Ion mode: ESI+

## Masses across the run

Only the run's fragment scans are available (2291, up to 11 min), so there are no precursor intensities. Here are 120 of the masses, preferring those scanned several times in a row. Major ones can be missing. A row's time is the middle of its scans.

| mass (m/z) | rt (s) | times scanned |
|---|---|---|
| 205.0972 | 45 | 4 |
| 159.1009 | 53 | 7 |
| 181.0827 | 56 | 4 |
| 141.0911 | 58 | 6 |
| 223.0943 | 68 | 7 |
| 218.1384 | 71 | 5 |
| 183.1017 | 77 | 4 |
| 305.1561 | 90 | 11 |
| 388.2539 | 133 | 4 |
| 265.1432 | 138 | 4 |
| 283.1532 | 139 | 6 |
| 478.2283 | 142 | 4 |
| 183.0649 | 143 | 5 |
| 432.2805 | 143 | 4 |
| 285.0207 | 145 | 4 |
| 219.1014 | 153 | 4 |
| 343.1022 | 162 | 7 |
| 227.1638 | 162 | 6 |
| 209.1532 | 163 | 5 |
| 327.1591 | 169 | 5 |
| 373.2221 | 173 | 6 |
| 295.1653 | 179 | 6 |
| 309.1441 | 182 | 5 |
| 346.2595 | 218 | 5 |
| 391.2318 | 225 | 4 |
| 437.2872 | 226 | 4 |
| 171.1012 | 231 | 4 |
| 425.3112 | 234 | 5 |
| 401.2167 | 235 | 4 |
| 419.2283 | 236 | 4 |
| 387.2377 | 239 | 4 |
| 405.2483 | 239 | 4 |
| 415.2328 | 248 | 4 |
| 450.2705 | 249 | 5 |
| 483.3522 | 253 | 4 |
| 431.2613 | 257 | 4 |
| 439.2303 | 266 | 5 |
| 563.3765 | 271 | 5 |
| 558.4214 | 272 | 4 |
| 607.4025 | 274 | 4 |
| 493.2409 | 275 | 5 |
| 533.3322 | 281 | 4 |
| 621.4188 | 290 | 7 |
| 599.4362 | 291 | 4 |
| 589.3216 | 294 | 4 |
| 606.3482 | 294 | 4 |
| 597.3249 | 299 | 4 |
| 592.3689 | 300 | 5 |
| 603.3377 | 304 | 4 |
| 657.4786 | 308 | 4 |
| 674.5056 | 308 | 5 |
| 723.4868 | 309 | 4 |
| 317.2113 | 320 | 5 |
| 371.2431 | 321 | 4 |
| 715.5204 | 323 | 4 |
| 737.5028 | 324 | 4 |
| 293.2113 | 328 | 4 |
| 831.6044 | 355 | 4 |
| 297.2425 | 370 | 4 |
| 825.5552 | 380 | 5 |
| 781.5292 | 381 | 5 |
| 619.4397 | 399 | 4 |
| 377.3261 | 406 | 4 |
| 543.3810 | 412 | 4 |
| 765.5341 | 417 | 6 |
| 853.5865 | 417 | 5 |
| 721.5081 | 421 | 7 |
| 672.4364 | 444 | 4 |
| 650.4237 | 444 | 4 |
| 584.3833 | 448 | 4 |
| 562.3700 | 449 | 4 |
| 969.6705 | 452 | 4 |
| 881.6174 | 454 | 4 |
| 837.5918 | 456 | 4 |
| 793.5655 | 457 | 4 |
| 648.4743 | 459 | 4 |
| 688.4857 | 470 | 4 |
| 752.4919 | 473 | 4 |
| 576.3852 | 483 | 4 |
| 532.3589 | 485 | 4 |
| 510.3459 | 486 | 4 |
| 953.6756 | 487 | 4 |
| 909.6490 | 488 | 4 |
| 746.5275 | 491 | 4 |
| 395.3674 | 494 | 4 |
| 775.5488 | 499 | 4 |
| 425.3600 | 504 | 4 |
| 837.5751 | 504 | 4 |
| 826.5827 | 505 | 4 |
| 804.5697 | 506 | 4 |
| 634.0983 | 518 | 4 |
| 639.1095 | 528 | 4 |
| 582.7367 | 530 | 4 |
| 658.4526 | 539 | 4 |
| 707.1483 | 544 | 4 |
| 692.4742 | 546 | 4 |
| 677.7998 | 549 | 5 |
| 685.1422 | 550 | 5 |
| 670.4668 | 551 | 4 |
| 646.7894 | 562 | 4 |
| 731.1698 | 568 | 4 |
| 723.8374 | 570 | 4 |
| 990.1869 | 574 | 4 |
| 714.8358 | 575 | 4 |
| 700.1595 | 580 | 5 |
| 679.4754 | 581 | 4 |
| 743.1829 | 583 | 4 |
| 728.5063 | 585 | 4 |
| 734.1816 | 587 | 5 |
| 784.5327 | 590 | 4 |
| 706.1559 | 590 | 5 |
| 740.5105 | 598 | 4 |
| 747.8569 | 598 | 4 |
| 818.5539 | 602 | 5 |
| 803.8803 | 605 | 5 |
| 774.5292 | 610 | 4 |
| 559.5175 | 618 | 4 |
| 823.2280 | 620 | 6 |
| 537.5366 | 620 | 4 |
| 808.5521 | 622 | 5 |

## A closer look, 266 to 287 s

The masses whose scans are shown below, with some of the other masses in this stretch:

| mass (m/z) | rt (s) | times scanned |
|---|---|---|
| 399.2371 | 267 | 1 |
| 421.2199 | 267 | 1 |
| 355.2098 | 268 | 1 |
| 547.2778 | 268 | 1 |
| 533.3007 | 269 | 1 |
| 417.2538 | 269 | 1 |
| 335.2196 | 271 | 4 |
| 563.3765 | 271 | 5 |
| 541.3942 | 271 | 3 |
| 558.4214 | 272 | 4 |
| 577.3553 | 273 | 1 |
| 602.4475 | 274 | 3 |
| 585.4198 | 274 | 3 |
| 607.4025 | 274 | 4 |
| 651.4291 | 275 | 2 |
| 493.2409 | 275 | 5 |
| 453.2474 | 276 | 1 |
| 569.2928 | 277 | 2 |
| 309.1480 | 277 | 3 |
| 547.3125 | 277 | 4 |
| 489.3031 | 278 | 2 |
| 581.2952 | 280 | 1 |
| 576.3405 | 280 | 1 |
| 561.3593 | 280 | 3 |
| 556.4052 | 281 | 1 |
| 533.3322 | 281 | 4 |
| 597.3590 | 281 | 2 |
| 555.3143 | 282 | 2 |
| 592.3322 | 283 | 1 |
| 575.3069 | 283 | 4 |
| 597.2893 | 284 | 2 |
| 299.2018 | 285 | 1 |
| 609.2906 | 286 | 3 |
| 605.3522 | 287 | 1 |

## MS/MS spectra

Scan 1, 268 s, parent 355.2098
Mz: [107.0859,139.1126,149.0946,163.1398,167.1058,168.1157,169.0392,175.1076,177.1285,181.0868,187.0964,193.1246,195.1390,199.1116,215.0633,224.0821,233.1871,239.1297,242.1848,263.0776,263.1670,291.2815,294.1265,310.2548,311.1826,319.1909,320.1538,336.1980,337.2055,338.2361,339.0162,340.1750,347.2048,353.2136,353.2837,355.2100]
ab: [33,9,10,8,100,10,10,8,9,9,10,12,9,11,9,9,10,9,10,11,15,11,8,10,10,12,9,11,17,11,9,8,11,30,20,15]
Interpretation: Tentative composition C19H31O6+. This scan alone may not settle the call.

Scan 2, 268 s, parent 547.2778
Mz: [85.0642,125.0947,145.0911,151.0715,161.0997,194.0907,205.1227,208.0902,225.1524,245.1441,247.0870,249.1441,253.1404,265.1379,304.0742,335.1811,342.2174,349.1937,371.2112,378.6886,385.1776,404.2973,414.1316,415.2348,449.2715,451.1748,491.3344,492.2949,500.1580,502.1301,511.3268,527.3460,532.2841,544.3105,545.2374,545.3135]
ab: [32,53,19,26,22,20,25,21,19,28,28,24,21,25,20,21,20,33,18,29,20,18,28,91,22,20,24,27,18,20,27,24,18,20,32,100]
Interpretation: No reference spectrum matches. Formula: undetermined. Precursor loses C5H8O4 to 415.2348.

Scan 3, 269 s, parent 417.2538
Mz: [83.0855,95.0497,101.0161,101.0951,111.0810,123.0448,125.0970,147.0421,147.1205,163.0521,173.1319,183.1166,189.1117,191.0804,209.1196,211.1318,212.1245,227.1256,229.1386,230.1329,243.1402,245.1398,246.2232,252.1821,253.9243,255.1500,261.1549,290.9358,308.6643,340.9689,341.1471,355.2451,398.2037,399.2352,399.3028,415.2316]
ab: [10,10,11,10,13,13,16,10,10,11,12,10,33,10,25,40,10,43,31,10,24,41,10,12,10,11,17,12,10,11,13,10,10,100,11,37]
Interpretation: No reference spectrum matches. Formula: undetermined. Low-mass fragments fit 173.1319 C13H17+, 83.0855 C6H11+.

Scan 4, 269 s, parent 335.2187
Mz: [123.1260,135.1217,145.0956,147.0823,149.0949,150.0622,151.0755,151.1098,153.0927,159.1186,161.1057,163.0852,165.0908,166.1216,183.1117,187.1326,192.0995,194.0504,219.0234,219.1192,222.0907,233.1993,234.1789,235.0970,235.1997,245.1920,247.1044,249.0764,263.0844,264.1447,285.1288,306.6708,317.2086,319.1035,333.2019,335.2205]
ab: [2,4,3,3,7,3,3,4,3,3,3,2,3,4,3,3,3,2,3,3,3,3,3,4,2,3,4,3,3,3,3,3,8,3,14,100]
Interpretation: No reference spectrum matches. Formula: undetermined.

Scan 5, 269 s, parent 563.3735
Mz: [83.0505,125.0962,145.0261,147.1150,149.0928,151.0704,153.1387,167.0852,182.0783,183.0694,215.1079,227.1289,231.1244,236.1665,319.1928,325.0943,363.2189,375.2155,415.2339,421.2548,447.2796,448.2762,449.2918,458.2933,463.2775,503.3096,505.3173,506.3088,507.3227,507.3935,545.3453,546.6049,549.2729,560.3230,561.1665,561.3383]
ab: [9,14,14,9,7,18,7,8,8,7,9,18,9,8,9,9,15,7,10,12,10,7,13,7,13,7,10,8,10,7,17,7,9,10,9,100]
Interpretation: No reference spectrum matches. Formula: undetermined. Low-mass fragments fit 153.1387 C9H17N2+, 125.0962 C8H13O+.

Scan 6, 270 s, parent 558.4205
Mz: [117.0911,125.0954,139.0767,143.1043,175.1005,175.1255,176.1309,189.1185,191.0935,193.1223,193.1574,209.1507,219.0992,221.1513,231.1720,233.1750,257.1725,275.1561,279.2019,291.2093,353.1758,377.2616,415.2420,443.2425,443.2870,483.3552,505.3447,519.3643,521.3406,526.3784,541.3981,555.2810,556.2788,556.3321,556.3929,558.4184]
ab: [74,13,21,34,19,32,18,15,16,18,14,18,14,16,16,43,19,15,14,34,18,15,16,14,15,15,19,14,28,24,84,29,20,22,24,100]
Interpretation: Tentative composition C27H60NO10+. This scan alone may not settle the call.

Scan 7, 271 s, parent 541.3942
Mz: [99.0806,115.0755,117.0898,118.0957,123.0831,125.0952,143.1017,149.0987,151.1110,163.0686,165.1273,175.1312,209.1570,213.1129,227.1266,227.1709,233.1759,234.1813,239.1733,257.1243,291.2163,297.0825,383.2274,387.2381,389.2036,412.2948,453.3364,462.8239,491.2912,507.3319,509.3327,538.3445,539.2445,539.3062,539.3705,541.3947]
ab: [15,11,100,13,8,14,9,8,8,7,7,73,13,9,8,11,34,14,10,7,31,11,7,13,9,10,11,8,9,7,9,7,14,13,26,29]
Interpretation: [M+H]+ of C27H56O10, probably PPG (9), CC(O)COC(C)COC(C)COC(C)COC(C)COC(C)COC(C)COC(C)COC(C)CO.

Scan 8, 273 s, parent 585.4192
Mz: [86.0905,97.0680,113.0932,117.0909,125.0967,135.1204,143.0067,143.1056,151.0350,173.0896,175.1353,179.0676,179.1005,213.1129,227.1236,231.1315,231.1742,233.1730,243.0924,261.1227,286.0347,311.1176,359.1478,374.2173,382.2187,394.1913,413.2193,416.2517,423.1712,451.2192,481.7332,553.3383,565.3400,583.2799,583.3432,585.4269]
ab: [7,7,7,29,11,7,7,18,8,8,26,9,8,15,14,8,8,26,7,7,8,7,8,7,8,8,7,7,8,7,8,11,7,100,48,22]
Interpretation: Tentative composition C29H61O11+. This scan alone may not settle the call.

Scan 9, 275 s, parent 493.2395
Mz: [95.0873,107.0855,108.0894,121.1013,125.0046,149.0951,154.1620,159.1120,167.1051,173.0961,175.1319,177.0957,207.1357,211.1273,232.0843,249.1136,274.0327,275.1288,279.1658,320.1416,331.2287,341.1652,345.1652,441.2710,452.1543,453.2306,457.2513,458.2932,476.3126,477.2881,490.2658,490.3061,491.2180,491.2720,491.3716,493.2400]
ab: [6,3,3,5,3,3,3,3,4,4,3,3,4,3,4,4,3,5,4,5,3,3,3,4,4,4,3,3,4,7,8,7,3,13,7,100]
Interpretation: Tentative composition C24H38NaO9+. This ion alone may not settle the call.

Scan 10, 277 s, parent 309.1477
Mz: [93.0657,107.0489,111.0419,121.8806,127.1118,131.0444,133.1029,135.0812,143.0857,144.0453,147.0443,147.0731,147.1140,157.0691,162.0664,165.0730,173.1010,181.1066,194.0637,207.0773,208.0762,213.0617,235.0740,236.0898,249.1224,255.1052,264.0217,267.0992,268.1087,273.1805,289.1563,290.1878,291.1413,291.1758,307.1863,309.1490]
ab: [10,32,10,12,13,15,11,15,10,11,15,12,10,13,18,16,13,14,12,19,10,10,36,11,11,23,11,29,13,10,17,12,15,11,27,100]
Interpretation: Tentative composition C20H21O3+.

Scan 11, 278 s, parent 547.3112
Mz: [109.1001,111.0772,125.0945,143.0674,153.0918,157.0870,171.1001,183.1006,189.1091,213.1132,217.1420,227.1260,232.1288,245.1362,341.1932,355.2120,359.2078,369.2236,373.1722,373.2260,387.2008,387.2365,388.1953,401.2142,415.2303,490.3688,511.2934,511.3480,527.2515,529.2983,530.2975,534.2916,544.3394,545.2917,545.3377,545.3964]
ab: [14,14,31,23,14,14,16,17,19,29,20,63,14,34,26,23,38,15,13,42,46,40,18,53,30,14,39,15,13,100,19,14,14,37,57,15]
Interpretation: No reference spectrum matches. Formula: undetermined. Precursor loses H2O to 529.2983. Low-mass fragments fit 109.1001 C8H13+.

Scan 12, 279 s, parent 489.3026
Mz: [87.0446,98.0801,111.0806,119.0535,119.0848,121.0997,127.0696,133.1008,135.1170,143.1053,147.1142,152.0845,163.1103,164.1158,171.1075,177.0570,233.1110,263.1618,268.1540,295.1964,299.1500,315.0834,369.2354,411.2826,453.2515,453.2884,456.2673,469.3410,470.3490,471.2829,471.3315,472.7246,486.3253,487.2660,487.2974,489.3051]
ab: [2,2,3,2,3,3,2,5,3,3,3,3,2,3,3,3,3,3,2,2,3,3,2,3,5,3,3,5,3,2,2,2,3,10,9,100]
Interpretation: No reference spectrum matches. Formula: undetermined. Low-mass fragments fit 135.1170 C10H15+, 133.1008 C10H13+, 119.0848 C9H11+, 111.0806 C7H11O+.

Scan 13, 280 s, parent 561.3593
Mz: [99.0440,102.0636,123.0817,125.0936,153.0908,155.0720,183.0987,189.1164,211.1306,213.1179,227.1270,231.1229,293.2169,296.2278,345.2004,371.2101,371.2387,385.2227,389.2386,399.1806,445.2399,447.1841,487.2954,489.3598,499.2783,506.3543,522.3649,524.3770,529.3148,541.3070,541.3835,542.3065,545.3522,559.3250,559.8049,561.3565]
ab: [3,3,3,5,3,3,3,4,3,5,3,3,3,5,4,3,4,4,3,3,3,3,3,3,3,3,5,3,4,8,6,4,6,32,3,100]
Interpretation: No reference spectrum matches. Formula: undetermined. Low-mass fragments fit 99.0440 C5H7O2+.

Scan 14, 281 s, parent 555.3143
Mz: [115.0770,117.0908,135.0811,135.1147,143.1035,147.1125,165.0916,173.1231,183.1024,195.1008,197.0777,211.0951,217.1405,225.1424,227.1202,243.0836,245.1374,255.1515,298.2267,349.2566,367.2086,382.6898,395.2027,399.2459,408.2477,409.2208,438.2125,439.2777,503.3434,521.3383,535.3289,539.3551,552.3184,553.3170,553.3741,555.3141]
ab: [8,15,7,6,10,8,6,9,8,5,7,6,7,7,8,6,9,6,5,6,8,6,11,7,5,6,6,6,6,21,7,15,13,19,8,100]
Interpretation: Tentative composition C27H48NaO10+. This ion alone may not settle the call.

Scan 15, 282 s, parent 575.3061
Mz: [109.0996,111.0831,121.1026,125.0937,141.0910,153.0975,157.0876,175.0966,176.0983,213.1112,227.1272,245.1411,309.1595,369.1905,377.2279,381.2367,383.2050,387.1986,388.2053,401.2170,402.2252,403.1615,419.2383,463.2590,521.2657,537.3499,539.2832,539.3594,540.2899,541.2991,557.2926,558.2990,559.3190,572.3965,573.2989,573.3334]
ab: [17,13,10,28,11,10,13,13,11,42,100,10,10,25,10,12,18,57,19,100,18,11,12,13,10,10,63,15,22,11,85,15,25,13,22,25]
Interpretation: Tentative composition C28H47O12+.
Assigned peaks: 557.2926 = C28H45O11+ (H2O lost); 540.2899 = C28H44O10+•; 539.2832 = C28H43O10+ (2 H2O lost); 402.2252 = C20H34O8+•; 401.2170 = C20H33O8+ (C8H14O4 lost); 387.1986 = C19H31O8+ (C9H16O4 lost); 383.2050 = C20H31O7+ (C8H16O5 lost); 369.1905 = C19H29O7+; 227.1272 = C12H19O4+; 213.1112 = C11H17O4+; 175.0966 = C8H15O4+; 141.0910 = C8H13O2+

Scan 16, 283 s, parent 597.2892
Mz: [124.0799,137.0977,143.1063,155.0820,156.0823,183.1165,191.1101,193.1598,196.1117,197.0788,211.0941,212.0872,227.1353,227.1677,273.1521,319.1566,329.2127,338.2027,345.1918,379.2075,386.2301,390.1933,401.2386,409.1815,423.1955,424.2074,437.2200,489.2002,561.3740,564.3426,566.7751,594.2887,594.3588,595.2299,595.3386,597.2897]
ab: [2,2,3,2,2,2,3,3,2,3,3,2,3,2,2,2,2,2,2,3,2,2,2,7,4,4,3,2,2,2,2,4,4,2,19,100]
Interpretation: Tentative composition C28H46NaO12+. This scan alone may not settle the call.

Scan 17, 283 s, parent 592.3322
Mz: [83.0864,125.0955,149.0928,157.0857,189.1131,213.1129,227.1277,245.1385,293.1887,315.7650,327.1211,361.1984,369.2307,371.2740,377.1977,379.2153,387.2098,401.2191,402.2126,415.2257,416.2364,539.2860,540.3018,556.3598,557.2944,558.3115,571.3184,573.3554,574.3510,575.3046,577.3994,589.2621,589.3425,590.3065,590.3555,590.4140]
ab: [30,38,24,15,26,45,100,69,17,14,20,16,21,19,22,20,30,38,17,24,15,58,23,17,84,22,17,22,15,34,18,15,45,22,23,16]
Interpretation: Tentative composition C28H50NO12+.

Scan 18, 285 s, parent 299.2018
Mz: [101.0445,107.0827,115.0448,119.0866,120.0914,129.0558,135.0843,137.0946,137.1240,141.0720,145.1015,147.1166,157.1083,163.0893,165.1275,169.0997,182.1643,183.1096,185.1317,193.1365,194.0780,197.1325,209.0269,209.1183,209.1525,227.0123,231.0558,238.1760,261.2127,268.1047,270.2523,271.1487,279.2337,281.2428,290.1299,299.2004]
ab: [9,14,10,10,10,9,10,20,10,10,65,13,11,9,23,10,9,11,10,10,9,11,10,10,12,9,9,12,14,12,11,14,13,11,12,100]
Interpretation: Tentative composition C20H27O2+. This scan alone may not settle the call.

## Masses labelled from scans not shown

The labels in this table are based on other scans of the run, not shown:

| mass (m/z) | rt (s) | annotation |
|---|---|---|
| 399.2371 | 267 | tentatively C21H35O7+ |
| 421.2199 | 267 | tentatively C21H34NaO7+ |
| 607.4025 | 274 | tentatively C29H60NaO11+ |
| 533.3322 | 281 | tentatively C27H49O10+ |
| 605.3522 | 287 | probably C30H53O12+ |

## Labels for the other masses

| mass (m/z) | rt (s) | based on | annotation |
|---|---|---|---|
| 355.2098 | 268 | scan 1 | tentatively C19H31O6+ |
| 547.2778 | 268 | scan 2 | unassigned |
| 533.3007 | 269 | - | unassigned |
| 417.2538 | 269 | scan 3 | unassigned |
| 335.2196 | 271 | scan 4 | unassigned |
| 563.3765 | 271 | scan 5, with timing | probably [M+Na]+ of the molecule that gives 541.3942 (likely PPG (9)), usually a lab contaminant |
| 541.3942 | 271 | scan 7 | likely PPG (9), C27H56O10 [M+H]+, usually a lab contaminant |
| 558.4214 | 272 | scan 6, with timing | probably [M+NH4]+ of the molecule that gives 541.3942 (likely PPG (9)), usually a lab contaminant |
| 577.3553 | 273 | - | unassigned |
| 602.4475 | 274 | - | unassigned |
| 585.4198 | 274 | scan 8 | tentatively C29H61O11+ |
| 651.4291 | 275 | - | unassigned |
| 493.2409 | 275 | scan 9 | tentatively C24H38NaO9+ |
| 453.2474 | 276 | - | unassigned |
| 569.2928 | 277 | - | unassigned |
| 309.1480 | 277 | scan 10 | tentatively C20H21O3+ |
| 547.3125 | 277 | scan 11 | unassigned |
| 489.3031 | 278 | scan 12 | unassigned |
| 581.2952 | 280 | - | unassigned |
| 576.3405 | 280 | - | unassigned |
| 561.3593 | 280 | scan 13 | unassigned |
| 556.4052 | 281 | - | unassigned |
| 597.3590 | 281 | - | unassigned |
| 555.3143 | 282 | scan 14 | tentatively C27H48NaO10+ |
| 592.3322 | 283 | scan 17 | tentatively C28H50NO12+ |
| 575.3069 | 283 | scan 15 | tentatively C28H47O12+ |
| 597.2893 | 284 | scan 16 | tentatively C28H46NaO12+ |
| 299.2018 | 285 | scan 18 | tentatively C20H27O2+ |
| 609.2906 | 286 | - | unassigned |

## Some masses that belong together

- At 271 s, 3 masses probably come from one molecule, likely PPG (9) (C27H56O10), usually a lab contaminant: 541.3942 [M+H]+, 563.3765 [M+Na]+ and 558.4214 [M+NH4]+.